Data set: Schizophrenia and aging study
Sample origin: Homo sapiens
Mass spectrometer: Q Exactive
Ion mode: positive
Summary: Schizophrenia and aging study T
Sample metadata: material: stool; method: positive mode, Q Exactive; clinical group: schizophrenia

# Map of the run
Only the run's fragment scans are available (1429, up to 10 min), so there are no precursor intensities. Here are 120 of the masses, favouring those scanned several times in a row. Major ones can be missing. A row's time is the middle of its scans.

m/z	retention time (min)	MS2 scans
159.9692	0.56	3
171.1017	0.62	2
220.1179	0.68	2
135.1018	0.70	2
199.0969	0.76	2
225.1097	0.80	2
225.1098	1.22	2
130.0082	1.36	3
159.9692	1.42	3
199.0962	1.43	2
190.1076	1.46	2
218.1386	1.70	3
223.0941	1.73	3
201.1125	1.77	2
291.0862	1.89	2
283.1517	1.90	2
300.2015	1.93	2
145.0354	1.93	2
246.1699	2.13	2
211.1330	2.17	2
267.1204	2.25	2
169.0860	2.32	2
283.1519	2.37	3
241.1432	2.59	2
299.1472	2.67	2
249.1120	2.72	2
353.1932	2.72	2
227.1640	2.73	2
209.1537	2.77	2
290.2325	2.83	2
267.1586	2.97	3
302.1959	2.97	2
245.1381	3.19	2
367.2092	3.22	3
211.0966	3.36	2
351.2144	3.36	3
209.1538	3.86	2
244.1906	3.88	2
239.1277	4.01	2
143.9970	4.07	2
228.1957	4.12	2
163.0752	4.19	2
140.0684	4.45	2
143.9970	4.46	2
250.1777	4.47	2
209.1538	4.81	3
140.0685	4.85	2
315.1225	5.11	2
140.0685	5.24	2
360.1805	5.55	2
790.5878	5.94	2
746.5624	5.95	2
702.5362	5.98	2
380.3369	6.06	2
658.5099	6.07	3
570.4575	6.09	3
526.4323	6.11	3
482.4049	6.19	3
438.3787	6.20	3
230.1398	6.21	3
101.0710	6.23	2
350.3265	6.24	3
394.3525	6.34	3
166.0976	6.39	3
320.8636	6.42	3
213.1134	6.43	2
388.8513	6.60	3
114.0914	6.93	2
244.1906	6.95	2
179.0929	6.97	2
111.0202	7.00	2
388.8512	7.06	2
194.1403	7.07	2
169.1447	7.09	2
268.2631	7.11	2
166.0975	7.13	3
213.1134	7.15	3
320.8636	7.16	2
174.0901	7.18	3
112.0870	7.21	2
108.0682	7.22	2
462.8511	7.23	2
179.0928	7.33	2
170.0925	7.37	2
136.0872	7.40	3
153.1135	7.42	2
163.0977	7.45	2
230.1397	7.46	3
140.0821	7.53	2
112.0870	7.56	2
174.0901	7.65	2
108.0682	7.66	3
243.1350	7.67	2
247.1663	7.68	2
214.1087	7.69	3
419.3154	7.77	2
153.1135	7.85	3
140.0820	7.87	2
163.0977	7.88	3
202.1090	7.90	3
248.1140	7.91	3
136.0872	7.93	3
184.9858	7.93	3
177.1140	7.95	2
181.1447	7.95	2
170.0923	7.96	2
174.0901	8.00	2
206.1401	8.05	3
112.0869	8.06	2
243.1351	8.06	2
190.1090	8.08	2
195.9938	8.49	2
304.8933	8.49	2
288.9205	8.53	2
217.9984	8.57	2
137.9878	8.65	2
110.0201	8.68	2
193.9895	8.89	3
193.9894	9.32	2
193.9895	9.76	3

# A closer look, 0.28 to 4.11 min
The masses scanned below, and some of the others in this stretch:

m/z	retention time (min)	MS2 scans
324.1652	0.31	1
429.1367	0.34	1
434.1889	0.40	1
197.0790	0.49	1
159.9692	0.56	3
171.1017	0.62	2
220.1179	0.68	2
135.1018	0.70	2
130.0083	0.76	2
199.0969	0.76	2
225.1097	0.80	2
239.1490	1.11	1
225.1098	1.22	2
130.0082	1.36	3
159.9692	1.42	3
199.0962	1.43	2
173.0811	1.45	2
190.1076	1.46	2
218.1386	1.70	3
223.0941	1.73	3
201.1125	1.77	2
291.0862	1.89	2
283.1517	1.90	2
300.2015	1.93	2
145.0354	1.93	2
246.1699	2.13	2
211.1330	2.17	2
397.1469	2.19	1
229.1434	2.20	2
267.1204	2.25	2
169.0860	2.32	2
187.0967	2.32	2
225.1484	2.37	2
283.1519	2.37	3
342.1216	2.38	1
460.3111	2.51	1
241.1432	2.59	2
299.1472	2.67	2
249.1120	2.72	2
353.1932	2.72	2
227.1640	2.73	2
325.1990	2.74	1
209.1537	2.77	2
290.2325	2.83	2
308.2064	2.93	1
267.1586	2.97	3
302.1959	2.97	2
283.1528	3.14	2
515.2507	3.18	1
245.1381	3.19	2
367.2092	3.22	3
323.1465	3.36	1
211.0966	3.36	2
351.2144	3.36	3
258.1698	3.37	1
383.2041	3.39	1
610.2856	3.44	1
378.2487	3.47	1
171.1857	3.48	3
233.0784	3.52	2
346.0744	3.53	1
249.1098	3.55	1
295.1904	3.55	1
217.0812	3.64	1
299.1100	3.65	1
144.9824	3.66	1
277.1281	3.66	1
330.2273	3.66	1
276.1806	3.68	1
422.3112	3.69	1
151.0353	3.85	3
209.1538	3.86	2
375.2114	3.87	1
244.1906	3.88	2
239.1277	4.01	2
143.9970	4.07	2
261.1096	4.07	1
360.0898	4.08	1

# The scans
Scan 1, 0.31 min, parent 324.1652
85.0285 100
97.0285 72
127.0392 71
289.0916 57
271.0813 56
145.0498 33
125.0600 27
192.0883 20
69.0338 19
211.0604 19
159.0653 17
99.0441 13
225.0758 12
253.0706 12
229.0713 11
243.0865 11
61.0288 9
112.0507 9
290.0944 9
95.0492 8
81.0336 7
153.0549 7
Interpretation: Best ion formula, uncertain: C13H26NO8+. Estimated probability 0.61.
Fragment ions:
61.0288: C2H5O2+
69.0338: C4H5O+
81.0336: C5H5O+
85.0285: C4H5O2+
95.0492: C6H7O+
97.0285: C5H5O2+
99.0441: C5H7O2+
125.0600: C7H9O2+
127.0392: C6H7O3+
145.0498: C6H9O4+ loss of C7H17NO4
153.0549: C8H9O3+
159.0653: C7H11O4+ loss of C6H15NO4
211.0604: C10H11O5+
225.0758: C11H13O5+
229.0713: C10H13O6+
243.0865: C11H15O6+

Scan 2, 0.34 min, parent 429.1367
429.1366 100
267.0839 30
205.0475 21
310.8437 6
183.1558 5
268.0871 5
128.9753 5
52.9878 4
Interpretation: Best ion formula, uncertain: C17H26NaO11+. A better scan would help confirm this. Estimated probability 0.77.
Fragment ions:
205.0475: C9H10NaO4+
267.0839: C11H16NaO6+ loss of C6H10O5
429.1366: C17H26NaO11+ precursor

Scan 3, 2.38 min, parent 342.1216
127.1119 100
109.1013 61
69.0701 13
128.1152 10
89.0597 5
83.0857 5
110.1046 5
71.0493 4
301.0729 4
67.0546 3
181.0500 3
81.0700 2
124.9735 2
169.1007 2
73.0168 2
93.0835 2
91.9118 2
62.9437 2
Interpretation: Ion C12H24NO8S+, likely [M+NH4]+ of C12H20O8S; structure open. Another ion of the same compound would help confirm this. Estimated probability 0.76.
Fragment ions:
69.0701: C5H9+
83.0857: C6H11+
89.0597: C4H9O2+
109.1013: C8H13+
127.1119: C8H15O+

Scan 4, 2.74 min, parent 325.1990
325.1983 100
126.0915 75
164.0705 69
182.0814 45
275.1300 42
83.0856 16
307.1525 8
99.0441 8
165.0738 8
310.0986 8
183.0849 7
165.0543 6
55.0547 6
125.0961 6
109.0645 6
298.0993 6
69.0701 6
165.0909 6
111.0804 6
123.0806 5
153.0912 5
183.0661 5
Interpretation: Fragments with one fitting formula: 126.0915 C7H12NO+, 125.0961 C8H13O+, 123.0806 C8H11O+, 111.0804 C7H11O+, 109.0645 C7H9O+, 99.0441 C5H7O2+, 83.0856 C6H11+, 69.0701 C5H9+, 55.0547 C4H7+.

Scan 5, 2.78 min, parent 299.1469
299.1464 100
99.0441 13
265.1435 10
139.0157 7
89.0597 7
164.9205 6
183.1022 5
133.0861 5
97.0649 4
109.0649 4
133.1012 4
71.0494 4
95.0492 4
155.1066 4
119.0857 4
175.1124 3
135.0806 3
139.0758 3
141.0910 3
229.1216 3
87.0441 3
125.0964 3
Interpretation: Best ion formula, uncertain: C13H24NaO6+. Another ion of the same compound would help confirm this. Estimated probability 0.50.
Fragment ions:
71.0494: C4H7O+
87.0441: C4H7O2+
89.0597: C4H9O2+
95.0492: C6H7O+
97.0649: C6H9O+
99.0441: C5H7O2+
109.0649: C7H9O+
119.0857: C9H11+
125.0964: C8H13O+ loss of C5H11NaO5
133.0861: C6H13O3+ loss of C7H11NaO3
133.1012: C10H13+
135.0806: C9H11O+
139.0758: C8H11O2+
141.0910: C8H13O2+ loss of C5H11NaO4
155.1066: C9H15O2+ loss of C4H9NaO4
175.1124: C12H15O+
183.1022: C10H15O3+
299.1464: C13H24NaO6+ precursor

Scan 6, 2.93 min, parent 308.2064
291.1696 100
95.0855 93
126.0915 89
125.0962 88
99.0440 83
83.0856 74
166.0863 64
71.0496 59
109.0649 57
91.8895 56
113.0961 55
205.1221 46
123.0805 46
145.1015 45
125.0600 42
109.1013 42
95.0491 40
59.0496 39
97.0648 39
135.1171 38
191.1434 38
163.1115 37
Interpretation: Best ion formula, uncertain: C14H30NO6+. A better scan would help confirm this. Estimated probability 0.68.
Fragment ions:
59.0496: C3H7O+
71.0496: C4H7O+
83.0856: C6H11+
95.0491: C6H7O+
95.0855: C7H11+
97.0648: C6H9O+
99.0440: C5H7O2+
109.0649: C7H9O+
109.1013: C8H13+
113.0961: C7H13O+ loss of C7H17NO5
123.0805: C8H11O+
125.0600: C7H9O2+
125.0962: C8H13O+
126.0915: C7H12NO+
135.1171: C10H15+
145.1015: C11H13+
163.1115: C11H15O+
166.0863: C9H12NO2+
191.1434: C13H19O+
205.1221: C13H17O2+

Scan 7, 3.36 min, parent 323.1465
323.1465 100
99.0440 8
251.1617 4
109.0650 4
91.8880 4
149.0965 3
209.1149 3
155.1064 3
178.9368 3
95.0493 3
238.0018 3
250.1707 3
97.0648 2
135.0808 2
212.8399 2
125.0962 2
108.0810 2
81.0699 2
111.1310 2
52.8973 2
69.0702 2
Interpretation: Best ion formula, uncertain: C15H24NaO6+. Estimated probability 0.79.
Fragment ions:
69.0702: C5H9+
81.0699: C6H9+
95.0493: C6H7O+
97.0648: C6H9O+
99.0440: C5H7O2+
109.0650: C7H9O+
125.0962: C8H13O+ loss of C7H11NaO5
135.0808: C9H11O+ loss of C6H13NaO5
149.0965: C10H13O+ loss of C5H11NaO5
155.1064: C9H15O2+ loss of C6H9NaO4
209.1149: C10H18NaO3+ loss of C5H6O3
251.1617: C13H24NaO3+ loss of C2O3
323.1465: C15H24NaO6+ precursor
Candidates for C15H24O6 [M+Na]+, with the chance of each:
C=CC(=O)OCCOCC(C)(C)COCCOC(=O)C=C, p=0.33
something else, p=0.67

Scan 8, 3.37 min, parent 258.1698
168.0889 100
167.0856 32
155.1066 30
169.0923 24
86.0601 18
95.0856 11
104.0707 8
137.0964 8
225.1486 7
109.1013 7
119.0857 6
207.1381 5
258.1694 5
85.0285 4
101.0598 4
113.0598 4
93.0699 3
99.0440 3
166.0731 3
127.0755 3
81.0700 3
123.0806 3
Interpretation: Best ion formula, uncertain: C13H24NO4+. A better scan would help confirm this. Some main peaks are unassigned, so the spectrum may be mixed.

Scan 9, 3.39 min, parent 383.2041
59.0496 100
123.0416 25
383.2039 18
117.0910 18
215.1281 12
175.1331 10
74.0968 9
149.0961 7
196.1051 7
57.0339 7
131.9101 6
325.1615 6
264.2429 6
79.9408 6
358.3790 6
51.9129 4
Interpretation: Ion C18H32NaO7+, likely [M+Na]+ of C18H32O7; structure open. Another ion of the same compound would help confirm this. Estimated probability 0.74.
Fragment ions:
57.0339: C3H5O+
59.0496: C3H7O+
117.0910: C6H13O2+
123.0416: C5H8NaO2+
149.0961: C10H13O+
175.1331: C9H19O3+
215.1281: C11H19O4+ loss of C7H13NaO3
325.1615: C15H26NaO6+ loss of C3H6O
383.2039: C18H32NaO7+ precursor

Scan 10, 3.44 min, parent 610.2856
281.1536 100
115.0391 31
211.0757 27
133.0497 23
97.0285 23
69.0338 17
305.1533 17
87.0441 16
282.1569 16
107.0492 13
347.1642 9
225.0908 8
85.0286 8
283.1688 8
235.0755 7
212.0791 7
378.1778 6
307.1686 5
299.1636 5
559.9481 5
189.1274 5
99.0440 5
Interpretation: [M+NH4]+ of C30H40O12; a weak lead is Aceroside III, OCC1(O)COC(OCC2OC(OC3CCCCc4ccc(O)c(c4)Oc4ccc(cc4)CC3)C(O)C(O)C2O)C1O or something close to it. Estimated probability 0.52.
Fragment ions:
69.0338: C4H5O+
85.0286: C4H5O2+
87.0441: C4H7O2+
97.0285: C5H5O2+
99.0440: C5H7O2+
107.0492: C7H7O+
115.0391: C5H7O3+
133.0497: C5H9O4+
189.1274: C13H17O+
211.0757: C14H11O2+
225.0908: C15H13O2+
235.0755: C16H11O2+
281.1536: C19H21O2+
283.1688: C19H23O2+
299.1636: C19H23O3+
305.1533: C21H21O2+
307.1686: C21H23O2+
Candidates for C30H40O12 [M+NH4]+, with the chance of each:
Aceroside III, OCC1(O)COC(OCC2OC(OC3CCCCc4ccc(O)c(c4)Oc4ccc(cc4)CC3)C(O)C(O)C2O)C1O, p=0.34
OCC1(O)COC(OCC2OC(OC3CCCCc4ccc(O)c(c4)Oc4cccc(c4)CC3)C(O)C(O)C2O)C1O, p=0.13
something else, p=0.53

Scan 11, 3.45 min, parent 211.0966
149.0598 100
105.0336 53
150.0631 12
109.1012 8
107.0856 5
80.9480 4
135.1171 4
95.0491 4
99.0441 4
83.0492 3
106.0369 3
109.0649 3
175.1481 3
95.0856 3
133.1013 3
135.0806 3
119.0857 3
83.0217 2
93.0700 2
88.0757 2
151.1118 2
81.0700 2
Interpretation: Likely 2-(2-Hydroxyethoxy)ethyl benzoate, O=C(OCCOCCO)c1ccccc1 (C11H14O4, [M+H]+). Estimated probability 0.73.
Fragment ions:
105.0336: C7H5O+ benzoyl
107.0856: C8H11+ loss of C3H4O4
109.1012: C8H13+ loss of C3H2O4
149.0598: C9H9O2+ (*CCOC(=O)c1ccccc1)
Candidates for C11H14O4 [M+H]+, with the chance of each:
2-(2-Hydroxyethoxy)ethyl benzoate, O=C(OCCOCCO)c1ccccc1, p=0.73
something else, p=0.27

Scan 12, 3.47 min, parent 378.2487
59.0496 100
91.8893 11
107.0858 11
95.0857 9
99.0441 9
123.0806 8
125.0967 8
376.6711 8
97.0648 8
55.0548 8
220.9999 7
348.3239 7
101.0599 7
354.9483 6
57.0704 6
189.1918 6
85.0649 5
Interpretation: Comes out with scan 9, and together they fit one molecule, C18H32O7, as [M+Na]+ there and [M+NH4]+ here. So this ion is probably C18H36NO7+.
Fragment ions:
55.0548: C4H7+
57.0704: C4H9+
59.0496: C3H7O+
85.0649: C5H9O+
95.0857: C7H11+
97.0648: C6H9O+
99.0441: C5H7O2+
101.0599: C5H9O2+
107.0858: C8H11+
123.0806: C8H11O+
125.0967: C8H13O+

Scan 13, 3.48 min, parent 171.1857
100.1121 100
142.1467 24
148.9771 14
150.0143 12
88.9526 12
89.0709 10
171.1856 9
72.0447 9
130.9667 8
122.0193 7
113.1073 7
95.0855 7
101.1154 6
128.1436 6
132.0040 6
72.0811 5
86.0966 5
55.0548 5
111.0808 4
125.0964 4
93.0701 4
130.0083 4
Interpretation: Ion C10H23N2+, likely [M+H]+ of C10H22N2; structure open. Estimated probability 0.86.
Fragment ions:
55.0548: C4H7+ loss of C6H16N2
72.0811: C4H10N+ loss of C6H13N
86.0966: C5H12N+ loss of C5H11N
93.0701: C7H9+
100.1121: C6H14N+ loss of C4H9N
113.1073: C6H13N2+ loss of C4H10
128.1436: C8H18N+ loss of C2H5N
171.1856: C10H23N2+ precursor
Candidates for C10H22N2 [M+H]+, with the chance of each:
N,N,N',N'-tetraethylethene-1,2-diamine, CCN(C=CN(CC)CC)CC, p=0.17
something else, p=0.83

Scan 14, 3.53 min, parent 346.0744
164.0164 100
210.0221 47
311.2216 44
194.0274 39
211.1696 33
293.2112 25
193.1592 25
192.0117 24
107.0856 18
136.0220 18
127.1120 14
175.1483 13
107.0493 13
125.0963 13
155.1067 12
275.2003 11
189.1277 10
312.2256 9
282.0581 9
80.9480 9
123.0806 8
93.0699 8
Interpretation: Best ion formula, uncertain: C17H16NO5S+. Estimated probability 0.59.
Fragment ions:
93.0699: C7H9+
107.0493: C7H7O+
107.0856: C8H11+
123.0806: C8H11O+
136.0220: C7H6NS+
164.0164: C8H6NOS+ loss of C9H10O4
192.0117: C9H6NO2S+ loss of C8H10O3
194.0274: C9H8NO2S+ loss of C8H8O3
210.0221: C9H8NO3S+ loss of C8H8O2
282.0581: C16H12NO2S+ loss of CH2O2 + H2O
Candidates for C17H15NO5S [M+H]+, with the chance of each:
COc1ccc(OC(=O)Cn2c(=O)sc3ccccc32)cc1OC, p=0.15
O=C(Cc1ccccc1)Nc1sc2c(c1C(=O)O)C(C(=O)O)CC2, p=0.05
COc1cccc(OC)c1OC(=O)Cn1c(=O)sc2ccccc21, p=0.03
something else, p=0.77

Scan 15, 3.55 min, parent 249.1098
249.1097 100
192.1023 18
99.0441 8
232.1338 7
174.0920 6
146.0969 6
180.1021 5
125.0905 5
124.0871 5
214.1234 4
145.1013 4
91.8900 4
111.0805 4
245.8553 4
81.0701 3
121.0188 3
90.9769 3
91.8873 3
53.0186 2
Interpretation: Composition C12H18NaO4+; not identified further. A better scan would help confirm this.

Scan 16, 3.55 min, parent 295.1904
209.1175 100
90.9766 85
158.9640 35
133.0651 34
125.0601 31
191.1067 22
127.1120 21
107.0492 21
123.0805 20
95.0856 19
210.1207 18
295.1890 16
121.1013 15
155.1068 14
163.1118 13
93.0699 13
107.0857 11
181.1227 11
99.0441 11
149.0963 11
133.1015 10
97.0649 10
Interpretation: Ion C17H27O4+, likely [M+H]+ of C17H26O4; structure open. Estimated probability 0.87.
Fragment ions:
93.0699: C7H9+
95.0856: C7H11+
97.0649: C6H9O+ loss of C11H18O3
99.0441: C5H7O2+ loss of C12H20O2
107.0492: C7H7O+ loss of C10H20O3
107.0857: C8H11+ loss of C9H16O4
121.1013: C9H13+ loss of C8H14O4
123.0805: C8H11O+ loss of C9H16O3
125.0601: C7H9O2+ loss of C10H18O2
127.1120: C8H15O+ loss of C9H12O3
133.0651: C9H9O+ loss of C8H18O3
133.1015: C10H13+ loss of C7H14O4
149.0963: C10H13O+ loss of C7H14O3
155.1068: C9H15O2+ loss of C8H12O2
163.1118: C11H15O+ loss of C6H12O3
181.1227: C11H17O2+ loss of C6H10O2
191.1067: C12H15O2+ loss of C5H12O2
209.1175: C12H17O3+ loss of C5H10O
295.1890: C17H27O4+ precursor

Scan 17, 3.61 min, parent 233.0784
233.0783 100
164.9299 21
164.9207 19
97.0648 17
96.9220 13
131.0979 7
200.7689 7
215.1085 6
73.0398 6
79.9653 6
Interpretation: Reads as inorganic or metal-containing ion. Estimated probability 0.80.

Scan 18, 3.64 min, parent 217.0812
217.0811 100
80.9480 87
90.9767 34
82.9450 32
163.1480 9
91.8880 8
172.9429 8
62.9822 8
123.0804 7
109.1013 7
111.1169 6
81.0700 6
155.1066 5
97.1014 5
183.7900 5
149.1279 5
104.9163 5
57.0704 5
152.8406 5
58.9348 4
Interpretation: Fragments with one fitting formula: 57.0704 C4H9+.

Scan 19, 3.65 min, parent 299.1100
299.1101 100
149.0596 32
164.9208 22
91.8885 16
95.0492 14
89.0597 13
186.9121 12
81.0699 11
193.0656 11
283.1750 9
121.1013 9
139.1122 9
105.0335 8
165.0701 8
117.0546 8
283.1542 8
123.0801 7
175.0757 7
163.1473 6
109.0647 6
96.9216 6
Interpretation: Best ion formula, uncertain: C12H20NaO7+. A better scan would help confirm this. Estimated probability 0.83.
Fragment ions:
81.0699: C6H9+
89.0597: C4H9O2+
95.0492: C6H7O+
105.0335: C7H5O+
109.0647: C7H9O+ loss of C5H11NaO6
117.0546: C5H9O3+ loss of C7H11NaO4
121.1013: C9H13+ loss of C3H7NaO7
123.0801: C8H11O+ loss of C4H9NaO6
139.1122: C9H15O+ loss of C3H5NaO6
149.0596: C9H9O2+
175.0757: C11H11O2+
299.1101: C12H20NaO7+ precursor
Candidates for C12H20O7 [M+Na]+, with the chance of each:
Triethyl citrate, CCOC(=O)CC(O)(CC(=O)OCC)C(=O)OCC, p=0.29
something else, p=0.71

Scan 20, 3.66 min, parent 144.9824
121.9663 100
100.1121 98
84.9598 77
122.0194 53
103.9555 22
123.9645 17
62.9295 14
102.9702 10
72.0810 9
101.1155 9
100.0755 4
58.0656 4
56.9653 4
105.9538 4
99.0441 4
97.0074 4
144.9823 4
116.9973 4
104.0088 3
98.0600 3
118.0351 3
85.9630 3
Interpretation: Reads as inorganic or metal-containing ion. Estimated probability 0.80.

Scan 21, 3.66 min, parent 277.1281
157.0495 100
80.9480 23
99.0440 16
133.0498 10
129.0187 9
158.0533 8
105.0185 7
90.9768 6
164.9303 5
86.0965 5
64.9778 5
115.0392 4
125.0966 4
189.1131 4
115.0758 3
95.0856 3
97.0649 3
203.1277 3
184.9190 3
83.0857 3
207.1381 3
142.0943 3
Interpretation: Likely Triethyl citrate, CCOC(=O)CC(O)(CC(=O)OCC)C(=O)OCC (C12H20O7, [M+H]+). Estimated probability 0.80. Likely class: Carboxylic acids and derivatives.
Fragment ions:
99.0440: C5H7O2+ loss of C7H14O5
105.0185: C3H5O4+ loss of C9H16O3
115.0392: C5H7O3+ loss of C7H14O4
129.0187: C5H5O4+ loss of C7H16O3
133.0498: C5H9O4+ loss of C7H12O3
157.0495: C7H9O4+ loss of C5H12O3
Candidates for C12H20O7 [M+H]+, with the chance of each:
Triethyl citrate, CCOC(=O)CC(O)(CC(=O)OCC)C(=O)OCC, p=0.80
something else, p=0.20

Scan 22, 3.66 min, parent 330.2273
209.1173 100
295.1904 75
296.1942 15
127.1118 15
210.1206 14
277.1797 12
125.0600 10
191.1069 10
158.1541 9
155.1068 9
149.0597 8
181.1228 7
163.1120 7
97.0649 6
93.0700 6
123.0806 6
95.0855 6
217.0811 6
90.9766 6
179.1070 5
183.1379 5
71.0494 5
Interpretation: Ion C17H32NO5+, likely [M+NH4]+ of C17H28O5; structure open. Some main peaks are unassigned, so the spectrum may be mixed.

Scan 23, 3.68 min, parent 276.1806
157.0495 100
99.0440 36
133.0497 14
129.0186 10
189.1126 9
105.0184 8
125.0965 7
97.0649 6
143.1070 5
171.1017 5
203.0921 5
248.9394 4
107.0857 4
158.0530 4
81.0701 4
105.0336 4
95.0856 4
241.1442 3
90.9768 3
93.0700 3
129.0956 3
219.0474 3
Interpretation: Best ion formula, uncertain: C13H26NO5+. The call may need more than this one scan. Some main peaks are unassigned, so the spectrum may be mixed.

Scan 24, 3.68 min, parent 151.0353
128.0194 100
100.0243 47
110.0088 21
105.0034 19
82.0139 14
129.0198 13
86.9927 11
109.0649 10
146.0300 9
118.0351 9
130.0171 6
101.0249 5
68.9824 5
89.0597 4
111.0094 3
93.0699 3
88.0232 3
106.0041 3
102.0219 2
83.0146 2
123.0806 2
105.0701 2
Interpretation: Probably not a sample metabolite as such: magnesium adduct ion, MgC5H7N2O2+. Estimated probability 0.79.

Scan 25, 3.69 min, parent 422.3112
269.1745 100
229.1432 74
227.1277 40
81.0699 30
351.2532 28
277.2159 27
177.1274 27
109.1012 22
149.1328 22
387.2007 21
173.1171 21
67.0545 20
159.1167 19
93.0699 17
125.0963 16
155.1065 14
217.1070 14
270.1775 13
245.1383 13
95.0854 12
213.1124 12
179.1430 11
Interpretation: Composition C21H44NO7+; not identified further. Estimated probability 0.93.
Fragment ions:
67.0545: C5H7+
81.0699: C6H9+
93.0699: C7H9+
95.0854: C7H11+
109.1012: C8H13+
125.0963: C8H13O+
149.1328: C11H17+
155.1065: C9H15O2+
159.1167: C12H15+
173.1171: C9H17O3+
177.1274: C12H17O+
179.1430: C12H19O+
213.1124: C11H17O4+
217.1070: C10H17O5+
227.1277: C12H19O4+
229.1432: C12H21O4+
277.2159: C18H29O2+
351.2532: C21H35O4+

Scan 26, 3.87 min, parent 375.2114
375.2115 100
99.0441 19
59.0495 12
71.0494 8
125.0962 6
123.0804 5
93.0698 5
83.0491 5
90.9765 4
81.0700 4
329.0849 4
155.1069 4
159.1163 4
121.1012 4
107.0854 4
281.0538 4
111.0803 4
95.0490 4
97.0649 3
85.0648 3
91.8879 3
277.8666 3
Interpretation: Fragments with one fitting formula: 155.1069 C9H15O2+, 125.0962 C8H13O+, 123.0804 C8H11O+, 121.1012 C9H13+, 111.0803 C7H11O+, 107.0854 C8H11+, 99.0441 C5H7O2+, 97.0649 C6H9O+, 95.0490 C6H7O+, 93.0698 C7H9+, 85.0648 C5H9O+, 83.0491 C5H7O+, 81.0700 C6H9+, 71.0494 C4H7O+, 59.0495 C3H7O+.

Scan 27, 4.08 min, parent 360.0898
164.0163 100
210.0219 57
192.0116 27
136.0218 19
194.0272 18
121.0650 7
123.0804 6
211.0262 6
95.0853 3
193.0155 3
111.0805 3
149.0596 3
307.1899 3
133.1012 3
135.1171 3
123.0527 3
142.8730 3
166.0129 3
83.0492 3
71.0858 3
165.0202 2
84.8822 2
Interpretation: [M+H]+ of C18H17NO5S; best candidate, uncertain: COc1ccc(C2Sc3ccccc3N(CC(=O)O)C(=O)C2O)cc1. Estimated probability 0.66.
Fragment ions:
121.0650: C8H9O+
123.0804: C8H11O+
136.0218: C7H6NS+
164.0163: C8H6NOS+ loss of C10H12O4
192.0116: C9H6NO2S+ loss of C9H12O3
194.0272: C9H8NO2S+ loss of C9H10O3
210.0219: C9H8NO3S+ loss of C9H10O2
Candidates for C18H17NO5S [M+H]+, with the chance of each:
COc1ccc(C2Sc3ccccc3N(CC(=O)O)C(=O)C2O)cc1, p=0.66
something else, p=0.34

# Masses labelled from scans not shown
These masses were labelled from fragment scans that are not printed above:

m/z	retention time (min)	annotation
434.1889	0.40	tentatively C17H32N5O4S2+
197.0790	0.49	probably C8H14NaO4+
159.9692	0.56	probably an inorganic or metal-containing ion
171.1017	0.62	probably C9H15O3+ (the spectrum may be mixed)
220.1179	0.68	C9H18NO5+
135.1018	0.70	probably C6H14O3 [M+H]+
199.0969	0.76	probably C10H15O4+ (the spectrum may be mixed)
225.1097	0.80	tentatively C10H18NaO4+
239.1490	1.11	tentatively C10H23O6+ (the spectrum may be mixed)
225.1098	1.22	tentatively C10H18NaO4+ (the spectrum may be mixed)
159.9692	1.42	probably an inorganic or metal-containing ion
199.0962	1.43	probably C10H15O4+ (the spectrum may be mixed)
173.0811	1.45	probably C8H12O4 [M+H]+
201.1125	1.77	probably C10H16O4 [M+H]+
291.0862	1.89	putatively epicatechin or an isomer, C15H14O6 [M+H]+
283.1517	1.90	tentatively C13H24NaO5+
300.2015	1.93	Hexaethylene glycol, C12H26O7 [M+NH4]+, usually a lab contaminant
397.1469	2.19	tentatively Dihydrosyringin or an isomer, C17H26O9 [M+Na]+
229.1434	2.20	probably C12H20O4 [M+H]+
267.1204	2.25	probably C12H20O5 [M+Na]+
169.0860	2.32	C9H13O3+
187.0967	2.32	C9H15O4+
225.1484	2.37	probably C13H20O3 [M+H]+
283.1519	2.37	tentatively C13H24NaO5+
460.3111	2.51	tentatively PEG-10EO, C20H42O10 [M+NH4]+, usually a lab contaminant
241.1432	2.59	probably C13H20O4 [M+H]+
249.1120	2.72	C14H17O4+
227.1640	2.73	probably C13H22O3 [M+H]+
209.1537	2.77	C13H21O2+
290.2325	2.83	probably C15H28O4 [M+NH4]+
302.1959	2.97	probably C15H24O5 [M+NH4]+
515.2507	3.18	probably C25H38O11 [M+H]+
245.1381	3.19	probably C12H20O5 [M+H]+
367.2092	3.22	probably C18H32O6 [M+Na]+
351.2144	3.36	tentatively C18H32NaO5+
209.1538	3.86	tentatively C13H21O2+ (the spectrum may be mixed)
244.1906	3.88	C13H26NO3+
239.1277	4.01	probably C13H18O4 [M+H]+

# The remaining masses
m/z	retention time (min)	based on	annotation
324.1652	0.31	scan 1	tentatively C13H26NO8+
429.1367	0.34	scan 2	tentatively C17H26NaO11+
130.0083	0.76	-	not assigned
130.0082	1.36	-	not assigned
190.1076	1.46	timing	probably [M+NH4]+ of the molecule that gives 173.0811 (C8H12O4)
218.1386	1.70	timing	probably [M+NH4]+ of the molecule that gives 201.1125 (C10H16O4)
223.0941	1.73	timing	probably [M+Na]+ of the molecule that gives 201.1125 (C10H16O4)
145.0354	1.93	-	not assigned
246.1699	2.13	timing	probably [M+NH4]+ of the molecule that gives 229.1434 (C12H20O4)
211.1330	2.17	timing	probably [M+H-H2O]+ of the molecule that gives 229.1434 (C12H20O4)
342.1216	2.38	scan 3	probably C12H20O8S [M+NH4]+
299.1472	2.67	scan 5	tentatively C13H24NaO6+
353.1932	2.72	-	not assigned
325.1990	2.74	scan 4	not assigned
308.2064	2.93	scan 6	tentatively C14H30NO6+
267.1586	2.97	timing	probably [M+H-H2O]+ of the molecule that gives 302.1959 (C15H24O5)
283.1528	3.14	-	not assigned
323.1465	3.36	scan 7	tentatively C15H24NaO6+
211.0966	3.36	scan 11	likely 2-(2-Hydroxyethoxy)ethyl benzoate, C11H14O4 [M+H]+, usually a lab contaminant
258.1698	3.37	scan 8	tentatively C13H24NO4+ (the spectrum may be mixed)
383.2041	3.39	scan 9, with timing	probably [M+Na]+ of the molecule that gives 378.2487 (C18H32O7)
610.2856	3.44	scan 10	tentatively Aceroside III or an isomer, C30H40O12 [M+NH4]+
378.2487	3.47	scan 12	probably C18H32O7 [M+NH4]+
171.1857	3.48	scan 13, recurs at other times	probably C10H22N2 [M+H]+ (perhaps background, or a peak's tail)
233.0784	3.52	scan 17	probably an inorganic or metal-containing ion
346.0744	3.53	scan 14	tentatively C17H16NO5S+
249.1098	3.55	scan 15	probably C12H18NaO4+
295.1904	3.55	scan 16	probably C17H26O4 [M+H]+
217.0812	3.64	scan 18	not assigned
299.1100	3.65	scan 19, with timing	probably [M+Na]+ of the molecule that gives 277.1281 (likely Triethyl citrate), usually a lab contaminant
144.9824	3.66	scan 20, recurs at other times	probably an inorganic or metal-containing ion (perhaps background, or a peak's tail)
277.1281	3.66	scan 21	likely Triethyl citrate, C12H20O7 [M+H]+, usually a lab contaminant
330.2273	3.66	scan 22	probably C17H28O5 [M+NH4]+ (the spectrum may be mixed)
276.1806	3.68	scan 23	tentatively C13H26NO5+ (the spectrum may be mixed)
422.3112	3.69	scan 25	C21H44NO7+
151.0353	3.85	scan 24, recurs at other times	probably a magnesium adduct ion (perhaps background, or a peak's tail)
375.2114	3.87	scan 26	not assigned
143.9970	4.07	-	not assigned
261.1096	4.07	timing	probably [M+Na]+ of the molecule that gives 239.1277 (C13H18O4)
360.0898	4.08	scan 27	tentatively COc1ccc(C2Sc3ccccc3N(CC(=O)O)C(=O)C2O)cc1, C18H17NO5S [M+H]+

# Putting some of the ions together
- At 1.45 min, 2 masses probably come from one molecule, C8H12O4: 173.0811 [M+H]+ and 190.1076 [M+NH4]+.
- At 1.77 min, 3 masses probably come from one molecule, C10H16O4: 201.1125 [M+H]+, 223.0941 [M+Na]+ and 218.1386 [M+NH4]+.
- At 2.20 min, 3 masses probably come from one molecule, C12H20O4: 229.1434 [M+H]+, 246.1699 [M+NH4]+ and 211.1330 [M+H-H2O]+.
- At 2.97 min, 2 masses probably come from one molecule, C15H24O5: 302.1959 [M+NH4]+ and 267.1586 [M+H-H2O]+.
- At 3.47 min, 2 masses probably come from one molecule, C18H32O7: 378.2487 [M+NH4]+ and 383.2041 [M+Na]+.
- At 3.66 min, 2 masses probably come from one molecule, likely Triethyl citrate (C12H20O7), usually a lab contaminant: 277.1281 [M+H]+ and 299.1100 [M+Na]+.
- At 4.01 min, 2 masses probably come from one molecule, C13H18O4: 239.1277 [M+H]+ and 261.1096 [M+Na]+.